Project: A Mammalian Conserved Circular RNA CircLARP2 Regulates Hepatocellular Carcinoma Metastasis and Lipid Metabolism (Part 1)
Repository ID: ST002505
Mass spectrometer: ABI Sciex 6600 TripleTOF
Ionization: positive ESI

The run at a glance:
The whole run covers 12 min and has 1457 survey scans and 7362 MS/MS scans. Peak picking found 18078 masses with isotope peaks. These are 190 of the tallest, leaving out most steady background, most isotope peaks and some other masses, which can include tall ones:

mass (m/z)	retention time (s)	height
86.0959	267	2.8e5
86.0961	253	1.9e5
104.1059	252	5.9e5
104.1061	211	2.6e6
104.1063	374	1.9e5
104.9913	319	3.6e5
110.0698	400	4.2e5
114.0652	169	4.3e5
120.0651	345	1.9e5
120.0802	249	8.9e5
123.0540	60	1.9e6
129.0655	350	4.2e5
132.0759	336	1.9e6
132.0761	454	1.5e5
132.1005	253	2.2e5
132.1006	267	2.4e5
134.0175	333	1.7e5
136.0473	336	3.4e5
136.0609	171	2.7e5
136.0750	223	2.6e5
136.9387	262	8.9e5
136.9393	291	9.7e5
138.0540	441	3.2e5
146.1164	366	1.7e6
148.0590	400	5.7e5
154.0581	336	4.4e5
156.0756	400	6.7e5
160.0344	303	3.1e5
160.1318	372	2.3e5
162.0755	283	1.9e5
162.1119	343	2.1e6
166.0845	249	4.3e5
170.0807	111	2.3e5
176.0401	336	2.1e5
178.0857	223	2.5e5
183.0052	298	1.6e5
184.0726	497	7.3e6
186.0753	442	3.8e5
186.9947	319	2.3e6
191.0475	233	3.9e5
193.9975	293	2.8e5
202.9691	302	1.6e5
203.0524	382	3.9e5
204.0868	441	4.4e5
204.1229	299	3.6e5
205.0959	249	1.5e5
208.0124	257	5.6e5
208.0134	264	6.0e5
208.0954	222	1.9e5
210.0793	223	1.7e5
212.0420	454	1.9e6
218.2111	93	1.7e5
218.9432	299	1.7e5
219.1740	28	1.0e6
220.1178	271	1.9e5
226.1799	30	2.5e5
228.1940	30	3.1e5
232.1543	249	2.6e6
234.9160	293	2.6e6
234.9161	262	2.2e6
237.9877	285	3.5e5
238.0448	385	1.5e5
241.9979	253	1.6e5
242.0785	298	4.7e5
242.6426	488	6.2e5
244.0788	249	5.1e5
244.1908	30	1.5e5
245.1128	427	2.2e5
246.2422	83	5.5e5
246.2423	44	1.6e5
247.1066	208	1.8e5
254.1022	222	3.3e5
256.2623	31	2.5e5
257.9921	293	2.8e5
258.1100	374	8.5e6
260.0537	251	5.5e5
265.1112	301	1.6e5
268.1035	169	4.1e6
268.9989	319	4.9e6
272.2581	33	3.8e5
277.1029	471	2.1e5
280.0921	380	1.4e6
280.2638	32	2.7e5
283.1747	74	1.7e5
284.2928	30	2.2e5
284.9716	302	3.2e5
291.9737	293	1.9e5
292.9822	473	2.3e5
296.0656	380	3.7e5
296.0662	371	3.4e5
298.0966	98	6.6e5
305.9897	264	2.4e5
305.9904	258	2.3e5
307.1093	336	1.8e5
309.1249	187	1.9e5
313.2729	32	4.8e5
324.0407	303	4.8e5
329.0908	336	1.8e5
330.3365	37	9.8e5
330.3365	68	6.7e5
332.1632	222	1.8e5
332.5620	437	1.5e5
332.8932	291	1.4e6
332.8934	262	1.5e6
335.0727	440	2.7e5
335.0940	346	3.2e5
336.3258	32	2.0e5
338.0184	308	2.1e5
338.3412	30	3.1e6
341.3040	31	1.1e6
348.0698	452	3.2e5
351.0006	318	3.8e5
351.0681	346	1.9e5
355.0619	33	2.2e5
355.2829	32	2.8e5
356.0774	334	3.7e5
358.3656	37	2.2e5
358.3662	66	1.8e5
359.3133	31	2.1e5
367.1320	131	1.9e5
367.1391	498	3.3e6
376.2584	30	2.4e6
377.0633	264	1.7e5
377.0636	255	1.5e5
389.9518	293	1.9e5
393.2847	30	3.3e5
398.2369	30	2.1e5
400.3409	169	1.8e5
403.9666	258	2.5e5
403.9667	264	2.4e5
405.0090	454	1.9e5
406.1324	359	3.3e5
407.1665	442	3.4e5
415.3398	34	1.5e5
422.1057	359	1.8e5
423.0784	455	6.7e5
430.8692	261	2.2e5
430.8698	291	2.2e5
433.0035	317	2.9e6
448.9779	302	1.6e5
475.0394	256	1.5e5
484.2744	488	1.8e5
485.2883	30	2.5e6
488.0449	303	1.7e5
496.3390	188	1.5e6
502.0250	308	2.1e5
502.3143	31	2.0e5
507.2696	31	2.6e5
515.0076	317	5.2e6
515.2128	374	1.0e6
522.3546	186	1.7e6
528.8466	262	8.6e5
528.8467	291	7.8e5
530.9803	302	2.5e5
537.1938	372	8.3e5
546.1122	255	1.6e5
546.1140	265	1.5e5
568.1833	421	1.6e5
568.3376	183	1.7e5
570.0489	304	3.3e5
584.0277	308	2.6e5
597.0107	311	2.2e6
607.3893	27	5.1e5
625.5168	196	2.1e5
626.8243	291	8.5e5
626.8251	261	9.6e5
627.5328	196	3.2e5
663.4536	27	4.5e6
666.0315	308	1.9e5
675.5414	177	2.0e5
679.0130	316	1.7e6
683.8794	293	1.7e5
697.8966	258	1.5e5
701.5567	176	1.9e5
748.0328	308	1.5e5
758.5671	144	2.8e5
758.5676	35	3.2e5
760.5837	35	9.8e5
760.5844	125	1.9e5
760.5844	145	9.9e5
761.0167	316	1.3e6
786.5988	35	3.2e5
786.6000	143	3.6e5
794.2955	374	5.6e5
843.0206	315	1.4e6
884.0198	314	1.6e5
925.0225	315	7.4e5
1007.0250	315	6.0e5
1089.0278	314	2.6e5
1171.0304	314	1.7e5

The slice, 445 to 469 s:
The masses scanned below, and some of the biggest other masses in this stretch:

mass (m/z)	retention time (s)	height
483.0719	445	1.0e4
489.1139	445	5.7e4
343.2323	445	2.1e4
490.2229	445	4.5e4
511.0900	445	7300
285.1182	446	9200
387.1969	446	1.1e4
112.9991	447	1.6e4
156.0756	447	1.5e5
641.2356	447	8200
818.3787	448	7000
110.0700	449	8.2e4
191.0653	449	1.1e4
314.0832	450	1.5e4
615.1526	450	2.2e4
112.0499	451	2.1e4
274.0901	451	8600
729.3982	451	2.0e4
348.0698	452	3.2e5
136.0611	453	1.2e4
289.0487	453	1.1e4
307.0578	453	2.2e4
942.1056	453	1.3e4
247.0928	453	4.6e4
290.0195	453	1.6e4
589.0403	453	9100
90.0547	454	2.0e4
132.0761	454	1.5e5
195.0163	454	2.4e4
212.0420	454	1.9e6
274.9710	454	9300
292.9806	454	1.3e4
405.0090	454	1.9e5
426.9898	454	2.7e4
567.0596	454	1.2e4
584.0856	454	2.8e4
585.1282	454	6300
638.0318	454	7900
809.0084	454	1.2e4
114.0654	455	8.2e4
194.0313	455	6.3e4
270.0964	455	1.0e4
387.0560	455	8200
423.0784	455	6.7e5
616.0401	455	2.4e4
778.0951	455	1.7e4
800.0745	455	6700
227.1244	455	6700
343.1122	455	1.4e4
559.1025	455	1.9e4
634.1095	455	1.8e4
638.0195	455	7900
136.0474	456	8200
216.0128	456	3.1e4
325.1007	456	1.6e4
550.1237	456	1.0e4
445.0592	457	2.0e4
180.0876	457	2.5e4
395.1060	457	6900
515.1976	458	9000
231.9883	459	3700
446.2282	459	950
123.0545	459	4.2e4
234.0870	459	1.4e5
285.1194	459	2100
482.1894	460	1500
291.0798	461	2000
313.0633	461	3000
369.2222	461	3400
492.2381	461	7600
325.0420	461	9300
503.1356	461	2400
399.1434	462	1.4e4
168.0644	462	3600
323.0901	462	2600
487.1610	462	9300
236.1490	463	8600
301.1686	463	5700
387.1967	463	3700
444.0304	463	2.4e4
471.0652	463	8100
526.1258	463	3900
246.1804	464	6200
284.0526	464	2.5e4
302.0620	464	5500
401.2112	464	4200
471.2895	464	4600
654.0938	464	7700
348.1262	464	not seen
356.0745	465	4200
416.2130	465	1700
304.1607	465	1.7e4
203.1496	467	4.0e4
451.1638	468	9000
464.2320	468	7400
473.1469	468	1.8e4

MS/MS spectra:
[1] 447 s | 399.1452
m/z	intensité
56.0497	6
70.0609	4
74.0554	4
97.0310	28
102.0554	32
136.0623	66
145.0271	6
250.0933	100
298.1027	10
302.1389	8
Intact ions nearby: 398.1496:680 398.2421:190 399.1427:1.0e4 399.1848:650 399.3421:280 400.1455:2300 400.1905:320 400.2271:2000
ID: [M+H]+ of S-adenosyl-L-methionine (C15H22N6O5S); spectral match. C[S+](CCC(N)C(=O)[O-])CC1OC(n2cnc3c(N)ncnc32)C(O)C1O. Compound class: Nucleosides, nucleotides, and analogues / 5-deoxyribonucleosides.
Peak formulas, by exact mass:
250.0933 = C10H12N5O3+ loss of C5H11NO2S
136.0623 = C5H6N5+ protonated adenine
102.0554 = C4H8NO2+
56.0497 = C3H6N+

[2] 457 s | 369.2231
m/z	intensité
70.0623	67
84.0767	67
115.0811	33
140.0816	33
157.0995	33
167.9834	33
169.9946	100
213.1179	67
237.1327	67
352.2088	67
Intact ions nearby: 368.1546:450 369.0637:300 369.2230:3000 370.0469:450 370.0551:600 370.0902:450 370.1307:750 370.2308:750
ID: [M+H]+ of C16H28N6O4; a weak lead is H-arg-pro-pro-oh sulfate salt, NC(N)=NCCCC(N)C(=O)N1CCCC1C(=O)N1CCCC1C(=O)O or something close to it.
Peak formulas, by exact mass:
157.0995 = C12H13+
140.0816 = C6H10N3O+

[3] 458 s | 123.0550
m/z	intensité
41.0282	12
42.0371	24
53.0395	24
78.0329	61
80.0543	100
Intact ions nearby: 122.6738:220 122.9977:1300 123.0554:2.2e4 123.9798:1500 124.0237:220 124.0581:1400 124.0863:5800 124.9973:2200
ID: Ion formula C6H7N2O+; adduct and structure open. Some main peaks are unassigned, so the spectrum may be mixed.

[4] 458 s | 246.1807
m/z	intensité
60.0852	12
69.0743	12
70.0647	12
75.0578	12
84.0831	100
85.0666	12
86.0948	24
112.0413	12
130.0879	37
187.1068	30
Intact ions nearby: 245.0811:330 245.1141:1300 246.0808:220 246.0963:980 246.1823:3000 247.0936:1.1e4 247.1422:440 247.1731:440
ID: Losses from the precursor: C3H9N to 187.1068. By mass alone: 86.0948 C5H12N+, 70.0647 C4H8N+. Possible markers: 86.0948 (leucine or isoleucine immonium).

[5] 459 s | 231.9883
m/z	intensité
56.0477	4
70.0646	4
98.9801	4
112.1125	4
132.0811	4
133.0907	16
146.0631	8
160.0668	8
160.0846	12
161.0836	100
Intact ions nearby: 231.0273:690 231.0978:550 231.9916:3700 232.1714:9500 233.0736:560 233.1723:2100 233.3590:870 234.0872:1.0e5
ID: Tentative composition C4H8KN3O4P+. Another ion of the same compound would help confirm this. Some main peaks are unassigned, so the spectrum may be mixed.

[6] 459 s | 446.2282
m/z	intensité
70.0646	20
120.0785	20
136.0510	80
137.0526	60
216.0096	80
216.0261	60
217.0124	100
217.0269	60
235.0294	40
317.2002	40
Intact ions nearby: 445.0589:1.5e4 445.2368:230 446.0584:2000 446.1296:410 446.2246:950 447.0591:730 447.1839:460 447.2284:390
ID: By mass alone: 70.0646 C4H8N+. Possible markers: 70.0646 (proline immonium). The spectrum may be mixed.

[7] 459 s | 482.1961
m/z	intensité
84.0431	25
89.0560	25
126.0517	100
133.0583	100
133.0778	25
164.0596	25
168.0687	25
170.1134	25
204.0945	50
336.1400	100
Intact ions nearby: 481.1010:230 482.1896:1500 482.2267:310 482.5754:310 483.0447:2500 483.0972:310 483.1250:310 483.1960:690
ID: Ion C18H32N3O12+, likely [M+H]+ of C18H31N3O12; structure open. A better scan would help confirm this.
Peak formulas, by exact mass:
336.1400 = C12H22N3O8+ loss of C6H10O4
84.0431 = C4H6NO+
Ranked candidates for C18H31N3O12 [M+H]+:
CC(=O)NC1C(NC(=O)CC(N)C(=O)O)OC(COC2OC(C)C(O)C(O)C2O)C(O)C1O, p=0.27
CC(=O)NC1C(O)C(O)C(CO)OC1N(C(CC(N)=O)C(=O)O)C1OC(C)C(O)C(O)C1O, p=0.03
none of these, p=0.70

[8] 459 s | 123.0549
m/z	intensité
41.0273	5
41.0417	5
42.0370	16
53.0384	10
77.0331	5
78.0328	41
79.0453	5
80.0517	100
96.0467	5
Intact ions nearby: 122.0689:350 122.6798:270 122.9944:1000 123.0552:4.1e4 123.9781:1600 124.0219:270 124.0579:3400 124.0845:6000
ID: Putatively Nicotinamide (C6H6N2O, [M+H]+): N=C(O)c1cccnc1. Belongs to Organoheterocyclic compounds / Pyridines and derivatives.
Peak formulas, by exact mass:
78.0328 = C5H4N+ loss of CH3NO

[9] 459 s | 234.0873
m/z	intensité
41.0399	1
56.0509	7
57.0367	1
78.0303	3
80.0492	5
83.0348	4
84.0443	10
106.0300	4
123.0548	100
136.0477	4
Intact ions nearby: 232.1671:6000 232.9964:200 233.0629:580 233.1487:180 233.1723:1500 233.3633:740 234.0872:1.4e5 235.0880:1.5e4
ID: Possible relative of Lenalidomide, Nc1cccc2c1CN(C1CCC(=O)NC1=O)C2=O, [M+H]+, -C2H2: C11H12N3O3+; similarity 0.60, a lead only. Formula candidates: C11H12N3O3+ 0.88. If right, neutral C11H11N3O3, [M+H]+. If C11H12N3O3+: peaks explained: 123.0548 C6H7N2O+, 84.0443 C4H6NO+, 80.0492 C5H6N+, 56.0509 C3H6N+.

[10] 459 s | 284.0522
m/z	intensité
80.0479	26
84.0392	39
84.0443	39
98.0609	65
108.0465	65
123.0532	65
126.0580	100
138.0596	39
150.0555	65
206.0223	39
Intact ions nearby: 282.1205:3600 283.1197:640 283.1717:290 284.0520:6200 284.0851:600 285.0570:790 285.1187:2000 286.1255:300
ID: Tentative composition C8H15NO8P+.
Peak formulas, by exact mass:
206.0223 = C6H9NO5P+ loss of C2H6O3
150.0555 = C8H8NO2+
98.0609 = C5H8NO+ loss of C3H7O7P
84.0443 = C4H6NO+
80.0479 = C5H6N+

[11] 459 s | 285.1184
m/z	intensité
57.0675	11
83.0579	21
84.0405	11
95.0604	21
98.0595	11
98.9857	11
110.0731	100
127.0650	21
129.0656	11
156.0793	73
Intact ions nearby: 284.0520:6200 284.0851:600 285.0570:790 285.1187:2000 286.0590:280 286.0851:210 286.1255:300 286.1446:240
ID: Ion C11H17N4O5+, likely [M+H]+ of C11H16N4O5; structure open.

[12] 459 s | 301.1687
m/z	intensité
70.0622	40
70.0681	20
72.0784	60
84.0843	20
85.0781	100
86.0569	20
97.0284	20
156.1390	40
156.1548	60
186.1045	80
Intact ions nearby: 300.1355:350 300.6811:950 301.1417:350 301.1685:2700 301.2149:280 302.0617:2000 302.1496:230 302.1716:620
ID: No annotation.

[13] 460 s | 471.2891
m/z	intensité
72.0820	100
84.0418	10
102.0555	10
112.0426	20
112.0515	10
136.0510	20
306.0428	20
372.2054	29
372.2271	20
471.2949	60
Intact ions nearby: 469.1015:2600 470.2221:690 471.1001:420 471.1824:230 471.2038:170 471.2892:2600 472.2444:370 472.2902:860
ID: By mass alone: 102.0555 C4H8NO2+, 72.0820 C4H10N+.

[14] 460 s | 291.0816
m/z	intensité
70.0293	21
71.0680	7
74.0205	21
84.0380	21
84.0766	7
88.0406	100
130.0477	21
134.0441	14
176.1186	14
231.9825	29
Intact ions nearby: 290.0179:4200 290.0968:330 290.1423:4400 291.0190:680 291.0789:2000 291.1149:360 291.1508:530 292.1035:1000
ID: By mass alone: 88.0406 C3H6NO2+, 70.0293 C3H4NO+.

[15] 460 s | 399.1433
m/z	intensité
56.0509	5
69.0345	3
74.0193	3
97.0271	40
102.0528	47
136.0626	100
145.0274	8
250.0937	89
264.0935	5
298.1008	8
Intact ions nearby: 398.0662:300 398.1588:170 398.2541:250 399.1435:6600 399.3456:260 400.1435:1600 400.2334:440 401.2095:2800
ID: Putatively S-adenosyl-L-methionine (C15H22N6O5S, [M+H]+): n1cn(C2OC(C[S+](C)CCC(N)C(=O)[O-])C(O)C2O)c2ncnc(N)c12. Class: 5-deoxyribonucleosides.
Peak formulas, by exact mass:
264.0935 = C11H14N5OS+ loss of C4H9NO4
250.0937 = C10H12N5O3+ loss of C5H11NO2S
136.0626 = C5H6N5+ protonated adenine
69.0345 = C4H5O+
56.0509 = C3H6N+

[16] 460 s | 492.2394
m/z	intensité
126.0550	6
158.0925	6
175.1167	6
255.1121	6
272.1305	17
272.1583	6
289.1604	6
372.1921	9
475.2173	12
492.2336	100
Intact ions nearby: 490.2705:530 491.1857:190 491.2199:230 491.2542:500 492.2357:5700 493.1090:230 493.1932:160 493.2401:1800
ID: Formula candidates: C26H38NO6S+ 0.13. Losses from the precursor: C8H13NO5 to 289.1604.

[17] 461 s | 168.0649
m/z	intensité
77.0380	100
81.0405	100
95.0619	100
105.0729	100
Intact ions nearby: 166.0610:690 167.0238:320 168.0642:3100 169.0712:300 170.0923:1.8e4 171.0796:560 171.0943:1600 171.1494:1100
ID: Tentative composition C8H10NO3+. Some main peaks are unassigned, so the spectrum may be mixed.

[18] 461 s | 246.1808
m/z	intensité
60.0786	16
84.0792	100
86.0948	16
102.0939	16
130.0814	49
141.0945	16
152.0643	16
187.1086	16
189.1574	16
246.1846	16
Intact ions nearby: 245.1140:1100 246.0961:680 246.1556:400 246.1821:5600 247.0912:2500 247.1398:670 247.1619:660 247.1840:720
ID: Tentative composition C11H24N3O3+. A better scan would help confirm this.
Peak formulas, by exact mass:
187.1086 = C8H15N2O3+ loss of C3H9N
86.0948 = C5H12N+ loss of C6H12N2O3
84.0792 = C5H10N+ loss of C6H14N2O3

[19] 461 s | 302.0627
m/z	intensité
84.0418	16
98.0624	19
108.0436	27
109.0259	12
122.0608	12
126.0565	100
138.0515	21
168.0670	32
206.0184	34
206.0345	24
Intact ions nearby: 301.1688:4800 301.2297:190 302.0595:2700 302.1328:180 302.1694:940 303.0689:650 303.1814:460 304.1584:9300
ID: Tentative composition C8H17NO9P+. Another ion of the same compound would help confirm this. Some main peaks are unassigned, so the spectrum may be mixed.

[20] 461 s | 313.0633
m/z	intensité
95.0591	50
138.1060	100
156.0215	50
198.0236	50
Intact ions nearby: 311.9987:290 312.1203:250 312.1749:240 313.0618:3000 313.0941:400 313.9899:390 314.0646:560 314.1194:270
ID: Tentative composition C10H14N2NaO8+. Another ion of the same compound would help confirm this.
Peak formulas, by exact mass:
198.0236 = C4H8NO8+ loss of C6H6NNa

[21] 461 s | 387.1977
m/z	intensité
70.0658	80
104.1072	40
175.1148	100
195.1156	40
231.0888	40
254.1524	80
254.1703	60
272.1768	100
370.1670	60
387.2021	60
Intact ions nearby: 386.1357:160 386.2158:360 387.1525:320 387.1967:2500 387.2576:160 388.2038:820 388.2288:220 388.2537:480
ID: Tentative composition C15H27N6O6+.
Peak formulas, by exact mass:
387.2021 = C15H27N6O6+ precursor
254.1703 = C9H24N3O5+ loss of C6H3N3O
104.1072 = C5H14NO+
70.0658 = C4H8N+
Ranked candidates for C15H26N6O6 [M+H]+:
aspartylprolylarginine, NC(N)=NCCCC(NC(=O)C1CCCN1C(=O)C(N)CC(=O)O)C(=O)O, p=0.39
Asp-Arg-Pro, NC(N)=NCCCC(NC(=O)C(N)CC(=O)O)C(=O)N1CCCC1C(=O)O, p=0.03
none of these, p=0.58

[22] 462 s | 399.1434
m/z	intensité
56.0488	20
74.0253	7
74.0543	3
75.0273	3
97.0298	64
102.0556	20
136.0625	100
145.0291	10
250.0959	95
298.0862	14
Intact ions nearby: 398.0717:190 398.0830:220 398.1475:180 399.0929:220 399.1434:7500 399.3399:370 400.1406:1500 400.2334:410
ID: C15H22N6O5S, seen as [M+H]+. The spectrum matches S-adenosyl-L-methionine, C[S+](CCC(N)C(=O)[O-])CC1OC(n2cnc3c(N)ncnc32)C(O)C1O (MSI level 2). Compound class: 5-deoxyribonucleosides.
Peak formulas, by exact mass:
250.0959 = C7H16N5O3S+ loss of C8H7NO2
136.0625 = C5H6N5+ protonated adenine
102.0556 = C4H8NO2+
97.0298 = C5H5O2+
56.0488 = C3H6N+

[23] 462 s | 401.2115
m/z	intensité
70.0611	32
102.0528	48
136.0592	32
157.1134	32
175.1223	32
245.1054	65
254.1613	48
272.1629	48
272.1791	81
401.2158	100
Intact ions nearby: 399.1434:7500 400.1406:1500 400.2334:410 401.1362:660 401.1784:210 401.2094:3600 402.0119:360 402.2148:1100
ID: Not annotated.

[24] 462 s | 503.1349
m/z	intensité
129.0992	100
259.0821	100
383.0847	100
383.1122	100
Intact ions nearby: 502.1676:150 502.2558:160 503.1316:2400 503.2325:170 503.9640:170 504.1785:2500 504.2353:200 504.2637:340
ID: Tentative composition C17H28KN4O11+. Another ion of the same compound would help confirm this.

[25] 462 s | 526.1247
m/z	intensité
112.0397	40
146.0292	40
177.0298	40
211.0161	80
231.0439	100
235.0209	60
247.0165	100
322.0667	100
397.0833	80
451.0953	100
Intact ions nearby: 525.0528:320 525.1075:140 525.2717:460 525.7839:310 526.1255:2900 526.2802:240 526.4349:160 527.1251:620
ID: Losses from the precursor: C2H5NO2 to 451.0953, C5H7NO3 to 397.0833. By mass alone: 112.0397 C5H6NO2+.

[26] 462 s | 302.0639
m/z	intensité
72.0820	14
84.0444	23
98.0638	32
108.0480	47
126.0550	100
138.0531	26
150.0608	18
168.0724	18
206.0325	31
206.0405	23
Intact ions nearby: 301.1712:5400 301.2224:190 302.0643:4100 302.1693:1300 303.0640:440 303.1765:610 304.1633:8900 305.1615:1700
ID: [M+H]+ of C8H16NO9P; a weak lead is N-Acetyl-D-Glucosamine 6-Phosphate, CC(=O)NC1C(O)OC(COP(=O)(O)O)C(O)C1O or something close to it. Likely class: Organooxygen compounds.
Peak formulas, by exact mass:
206.0405 = C3H13NO7P+ loss of C5H4O2
126.0550 = C6H8NO2+
84.0444 = C4H6NO+
72.0820 = C4H10N+
Ranked candidates for C8H16NO9P [M+H]+:
N-Acetyl-D-Glucosamine 6-Phosphate, CC(=O)NC1C(O)OC(COP(=O)(O)O)C(O)C1O, p=0.36
N-Acetyl-glucosamine 1-phosphate, CC(=O)NC1C(OP(=O)(O)O)OC(CO)C(O)C1O, p=0.19
CC(=O)C1(O)OC(COP(=O)(O)O)C(O)C(O)C1N, p=0.04
none of these, p=0.41

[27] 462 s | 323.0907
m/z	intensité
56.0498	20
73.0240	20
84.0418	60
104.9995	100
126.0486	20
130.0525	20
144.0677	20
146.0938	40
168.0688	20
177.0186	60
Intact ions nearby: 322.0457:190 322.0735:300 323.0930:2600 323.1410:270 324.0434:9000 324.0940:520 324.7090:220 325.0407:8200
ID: Ion C11H19N2O7S+, likely [M+H]+ of C11H18N2O7S; structure open. Likely class: Carboxylic acids and derivatives.
Peak formulas, by exact mass:
177.0186 = C9H5O4+
168.0688 = C5H14NO3S+ loss of C6H5NO4
104.9995 = C3H5O2S+
56.0498 = C3H6N+
Ranked candidates for C11H18N2O7S [M+H]+:
NC(CCC(=O)NC(CSCCC(=O)O)C(=O)O)C(=O)O (in silico), p=0.21
none of these, p=0.79

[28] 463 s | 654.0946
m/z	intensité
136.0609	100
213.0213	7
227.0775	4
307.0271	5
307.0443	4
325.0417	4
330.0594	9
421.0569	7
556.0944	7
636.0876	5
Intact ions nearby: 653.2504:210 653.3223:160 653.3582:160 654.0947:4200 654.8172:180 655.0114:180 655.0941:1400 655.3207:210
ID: Ion C19H26N7O15P2+, likely [M+H]+ of C19H25N7O15P2; structure open.
Peak formulas, by exact mass:
636.0876 = C19H24N7O14P2+ loss of H2O
Ranked candidates for C19H25N7O15P2 [M+H]+:
Nc1ncnc2c1ncn2C1OC(COP(=O)(O)O)C(OP(=O)(O)OCC2OC(n3ccc(=O)[nH]c3=O)C(O)C2O)C1O, p=0.08
Nc1ncnc2c1ncn2C1OC(CO)C(OP(=O)(O)OCC2OC(n3ccc(=O)[nH]c3=O)C(O)C2OP(=O)(O)O)C1O, p=0.08
none of these, p=0.84

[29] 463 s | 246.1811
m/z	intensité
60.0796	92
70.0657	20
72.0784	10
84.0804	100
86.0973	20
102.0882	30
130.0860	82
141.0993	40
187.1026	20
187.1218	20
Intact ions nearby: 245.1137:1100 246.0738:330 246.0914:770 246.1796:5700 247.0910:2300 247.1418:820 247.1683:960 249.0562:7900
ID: Ion formula C11H24N3O3+; adduct and structure open. Likely class: Carboxylic acids and derivatives.
Peak formulas, by exact mass:
130.0860 = C6H12NO2+ loss of C5H12N2O
86.0973 = C5H12N+ loss of C6H12N2O3
84.0804 = C5H10N+ loss of C6H14N2O3
70.0657 = C4H8N+ loss of C7H16N2O3
60.0796 = C3H10N+ loss of C8H14N2O3
Ranked candidates for C11H24N3O3 [M]+:
C[N+](C)(C)CC(=O)NCCCCC(N)C(=O)O, p=0.28
C[N+](C)(C)CC(=O)NC(CCCCN)C(=O)O (in silico), p=0.07
none of these, p=0.65

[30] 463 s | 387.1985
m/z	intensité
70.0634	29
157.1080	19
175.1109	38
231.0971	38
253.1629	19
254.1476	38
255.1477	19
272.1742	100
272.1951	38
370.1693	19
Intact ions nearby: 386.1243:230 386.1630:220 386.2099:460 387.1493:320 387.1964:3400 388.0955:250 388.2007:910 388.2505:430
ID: Formula candidates: C18H28N4NaO4+ 0.11.

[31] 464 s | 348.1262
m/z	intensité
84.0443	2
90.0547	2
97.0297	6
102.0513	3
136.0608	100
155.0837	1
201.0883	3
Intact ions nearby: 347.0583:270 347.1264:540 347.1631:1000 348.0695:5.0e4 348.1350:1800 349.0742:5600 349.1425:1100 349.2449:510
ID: Formula candidates: C12H23NNaO9+ 0.31. By mass alone: 97.0297 C5H5O2+.

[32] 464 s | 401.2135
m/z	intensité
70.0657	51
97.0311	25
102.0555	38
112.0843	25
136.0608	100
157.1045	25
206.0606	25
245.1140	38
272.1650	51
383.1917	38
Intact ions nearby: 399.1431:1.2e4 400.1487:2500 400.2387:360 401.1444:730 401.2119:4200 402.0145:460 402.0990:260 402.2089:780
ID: By mass alone: 102.0555 C4H8NO2+, 70.0657 C4H8N+. Possible markers: 70.0657 (proline immonium).

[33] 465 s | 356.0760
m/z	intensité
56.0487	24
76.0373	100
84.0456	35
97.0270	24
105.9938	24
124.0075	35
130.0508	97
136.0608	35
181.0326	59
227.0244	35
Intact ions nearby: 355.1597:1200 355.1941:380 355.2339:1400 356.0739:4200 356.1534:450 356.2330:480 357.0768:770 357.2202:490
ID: Tentative composition C10H18N3O9S+.
Peak formulas, by exact mass:
136.0608 = C4H10NO4+
130.0508 = C5H8NO3+
124.0075 = C2H6NO3S+
84.0456 = C4H6NO+
56.0487 = C3H6N+
Ranked candidates for C10H17N3O9S [M+H]+:
Glutathionesulfonic acid, NC(CCC(=O)NC(CS(=O)(=O)O)C(=O)NCC(=O)O)C(=O)O, p=0.43
none of these, p=0.57

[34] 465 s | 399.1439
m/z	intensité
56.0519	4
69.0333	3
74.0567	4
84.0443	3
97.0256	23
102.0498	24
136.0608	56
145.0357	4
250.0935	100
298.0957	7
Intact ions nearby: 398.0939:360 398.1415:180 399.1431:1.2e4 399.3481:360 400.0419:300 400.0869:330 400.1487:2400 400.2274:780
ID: [M]+ of S-adenosyl-L-methionine (C15H23N6O5S); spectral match. C1(n2cnc3c(N)ncnc32)OC(C[S+](C)CCC(N)C(=O)O)C(O)C1O A positional isomer or stereoisomer could give the same spectrum. Class: 5-deoxyribonucleosides.
Peak formulas, by exact mass:
250.0935 = C10H12N5O3+ loss of C5H11NO2S

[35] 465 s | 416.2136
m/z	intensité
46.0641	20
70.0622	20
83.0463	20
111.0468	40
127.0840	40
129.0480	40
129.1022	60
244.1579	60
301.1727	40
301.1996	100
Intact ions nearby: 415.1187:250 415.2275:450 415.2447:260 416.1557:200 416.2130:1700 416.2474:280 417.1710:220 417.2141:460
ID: Tentative composition C17H30N5O7+. This spectrum alone may not be enough to confirm it.
Peak formulas, by exact mass:
129.1022 = C6H13N2O+
46.0641 = C2H8N+

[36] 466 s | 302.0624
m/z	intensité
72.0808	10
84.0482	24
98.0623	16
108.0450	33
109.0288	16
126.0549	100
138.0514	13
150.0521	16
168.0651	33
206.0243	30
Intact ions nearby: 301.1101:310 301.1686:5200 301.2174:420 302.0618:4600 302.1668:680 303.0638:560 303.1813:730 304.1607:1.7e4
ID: Likely N-Acetyl-D-Glucosamine 6-Phosphate, CC(=O)NC1C(O)OC(COP(=O)(O)O)C(O)C1O (C8H16NO9P, [M+H]+). Likely class: Organooxygen compounds.
Peak formulas, by exact mass:
126.0549 = C6H8NO2+
109.0288 = C6H5O2+
108.0450 = C6H6NO+
72.0808 = C4H10N+
Ranked candidates for C8H16NO9P [M+H]+:
N-Acetyl-D-Glucosamine 6-Phosphate, CC(=O)NC1C(O)OC(COP(=O)(O)O)C(O)C1O, p=0.71
CC(=O)NC(C=O)C(O)C(O)C(O)COP(=O)(O)O, p=0.03
none of these, p=0.26

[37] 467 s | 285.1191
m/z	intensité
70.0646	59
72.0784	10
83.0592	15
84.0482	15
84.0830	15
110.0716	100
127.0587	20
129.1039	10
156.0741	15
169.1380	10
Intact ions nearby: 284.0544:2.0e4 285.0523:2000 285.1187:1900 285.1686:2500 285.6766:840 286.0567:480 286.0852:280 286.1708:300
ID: Ion C11H17N4O5+, likely [M+H]+ of C11H16N4O5; structure open. Likely class: Carboxylic acids and derivatives. A better scan would help confirm this. The spectrum may be mixed.
Peak formulas, by exact mass:
110.0716 = C5H8N3+ loss of C6H9NO5
83.0592 = C4H7N2+
70.0646 = C4H8N+
Ranked candidates for C11H16N4O5 [M+H]+:
gamma-Glu-His, NC(CCC(=O)NC(Cc1cnc[nH]1)C(=O)O)C(=O)O, p=0.45
none of these, p=0.55

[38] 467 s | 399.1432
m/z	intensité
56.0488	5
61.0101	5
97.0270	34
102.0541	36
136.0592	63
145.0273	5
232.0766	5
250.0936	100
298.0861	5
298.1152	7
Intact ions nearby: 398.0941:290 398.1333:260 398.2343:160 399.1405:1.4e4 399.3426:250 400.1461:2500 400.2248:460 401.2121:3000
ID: Neutral formula C15H22N6O5S ([M+H]+); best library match S-adenosyl-L-methionine, SMILES C[S+](CCC(N)C(=O)[O-])CC1OC(n2cnc3c(N)ncnc32)C(O)C1O. Regioisomers cannot be ruled out by MS2. Belongs to Nucleosides, nucleotides, and analogues / 5-deoxyribonucleosides.
Peak formulas, by exact mass:
250.0936 = C10H12N5O3+ loss of C5H11NO2S
145.0273 = C9H5O2+
102.0541 = C4H8NO2+
61.0101 = C2H5S+
56.0488 = C3H6N+

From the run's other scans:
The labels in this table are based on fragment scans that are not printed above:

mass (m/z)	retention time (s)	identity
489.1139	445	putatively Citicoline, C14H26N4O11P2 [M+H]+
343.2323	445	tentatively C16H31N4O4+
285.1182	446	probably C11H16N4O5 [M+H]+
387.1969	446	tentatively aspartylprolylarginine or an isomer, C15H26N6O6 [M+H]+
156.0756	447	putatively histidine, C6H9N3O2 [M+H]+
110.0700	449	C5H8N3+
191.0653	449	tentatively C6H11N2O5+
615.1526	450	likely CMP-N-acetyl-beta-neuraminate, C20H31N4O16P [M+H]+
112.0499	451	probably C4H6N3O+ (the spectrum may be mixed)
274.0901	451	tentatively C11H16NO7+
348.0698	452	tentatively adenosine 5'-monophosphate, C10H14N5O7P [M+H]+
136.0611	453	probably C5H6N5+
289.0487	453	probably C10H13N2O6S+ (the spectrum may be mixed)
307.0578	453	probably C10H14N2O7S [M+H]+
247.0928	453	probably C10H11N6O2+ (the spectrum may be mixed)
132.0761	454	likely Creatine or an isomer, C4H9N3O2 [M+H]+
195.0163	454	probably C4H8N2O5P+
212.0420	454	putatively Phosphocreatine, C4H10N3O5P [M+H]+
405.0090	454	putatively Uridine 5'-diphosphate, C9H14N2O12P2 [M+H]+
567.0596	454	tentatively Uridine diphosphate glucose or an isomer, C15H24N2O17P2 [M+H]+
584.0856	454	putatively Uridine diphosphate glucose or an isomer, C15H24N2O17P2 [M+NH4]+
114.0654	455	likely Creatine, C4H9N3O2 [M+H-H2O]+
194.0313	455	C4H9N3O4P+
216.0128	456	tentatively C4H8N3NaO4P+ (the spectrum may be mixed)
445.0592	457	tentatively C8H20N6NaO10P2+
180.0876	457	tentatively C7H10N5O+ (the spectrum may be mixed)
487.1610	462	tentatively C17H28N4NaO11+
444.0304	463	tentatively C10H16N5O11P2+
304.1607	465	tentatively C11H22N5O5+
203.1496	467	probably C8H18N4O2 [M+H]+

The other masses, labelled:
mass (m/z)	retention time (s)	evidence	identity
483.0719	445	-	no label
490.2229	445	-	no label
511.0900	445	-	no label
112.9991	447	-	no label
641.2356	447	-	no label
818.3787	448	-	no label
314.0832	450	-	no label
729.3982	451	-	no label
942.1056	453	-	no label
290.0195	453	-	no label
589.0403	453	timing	probably [M+Na]+ of the molecule that gives 584.0856 (putatively Uridine diphosphate glucose or an isomer)
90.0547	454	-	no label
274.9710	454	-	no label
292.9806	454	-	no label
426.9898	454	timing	probably [M+Na]+ of the molecule that gives 405.0090 (putatively Uridine 5'-diphosphate)
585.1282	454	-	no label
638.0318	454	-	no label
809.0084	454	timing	probably [2M+H]+ of the molecule that gives 405.0090 (putatively Uridine 5'-diphosphate)
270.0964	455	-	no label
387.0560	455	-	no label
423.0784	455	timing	probably [2M+H]+ of the molecule that gives 212.0420 (putatively Phosphocreatine)
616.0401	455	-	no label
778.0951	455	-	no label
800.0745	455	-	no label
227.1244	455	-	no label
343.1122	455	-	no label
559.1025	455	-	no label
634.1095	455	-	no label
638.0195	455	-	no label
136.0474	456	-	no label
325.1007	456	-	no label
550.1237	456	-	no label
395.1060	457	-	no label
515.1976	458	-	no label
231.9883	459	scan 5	tentatively C4H8KN3O4P+ (the spectrum may be mixed)
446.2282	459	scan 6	no label
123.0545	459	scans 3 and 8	putatively Nicotinamide, C6H6N2O [M+H]+
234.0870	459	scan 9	no label
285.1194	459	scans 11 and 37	probably C11H16N4O5 [M+H]+
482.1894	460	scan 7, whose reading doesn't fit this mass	no label
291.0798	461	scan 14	no label
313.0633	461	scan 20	tentatively C10H14N2NaO8+
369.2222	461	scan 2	tentatively H-arg-pro-pro-oh sulfate salt or an isomer, C16H28N6O4 [M+H]+
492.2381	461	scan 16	no label
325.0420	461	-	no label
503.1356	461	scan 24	tentatively C17H28KN4O11+
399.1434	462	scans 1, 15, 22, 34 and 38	putatively S-adenosyl-L-methionine, C15H22N6O5S [M+H]+
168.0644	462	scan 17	tentatively C8H10NO3+ (the spectrum may be mixed)
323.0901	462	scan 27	probably C11H18N2O7S [M+H]+
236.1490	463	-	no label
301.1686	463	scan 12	no label
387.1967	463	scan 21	tentatively C15H27N6O6+
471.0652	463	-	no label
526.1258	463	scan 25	no label
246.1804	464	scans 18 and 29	tentatively C11H24N3O3+
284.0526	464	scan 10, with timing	probably [M+H-H2O]+ of the molecule that gives 302.0620 (likely N-Acetyl-D-Glucosamine 6-Phosphate)
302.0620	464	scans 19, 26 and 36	likely N-Acetyl-D-Glucosamine 6-Phosphate, C8H16NO9P [M+H]+
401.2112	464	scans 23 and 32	no label
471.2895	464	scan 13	no label
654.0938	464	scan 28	probably C19H25N7O15P2 [M+H]+
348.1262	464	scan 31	no label
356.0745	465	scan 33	tentatively C10H18N3O9S+
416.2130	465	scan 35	tentatively C17H30N5O7+
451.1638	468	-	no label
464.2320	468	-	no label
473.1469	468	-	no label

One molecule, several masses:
- At 454 s, 2 masses probably come from one molecule, putatively Phosphocreatine (C4H10N3O5P): 212.0420 [M+H]+ and 423.0784 [2M+H]+.
- At 454 s, 3 masses probably come from one molecule, putatively Uridine 5'-diphosphate (C9H14N2O12P2): 405.0090 [M+H]+, 426.9898 [M+Na]+ and 809.0084 [2M+H]+.
- At 454 s, 2 masses probably come from one molecule, putatively Uridine diphosphate glucose or an isomer (C15H24N2O17P2): 584.0856 [M+NH4]+ and 589.0403 [M+Na]+.
- At 464 s, 2 masses probably come from one molecule, likely N-Acetyl-D-Glucosamine 6-Phosphate (C8H16NO9P): 302.0620 [M+H]+ and 284.0526 [M+H-H2O]+.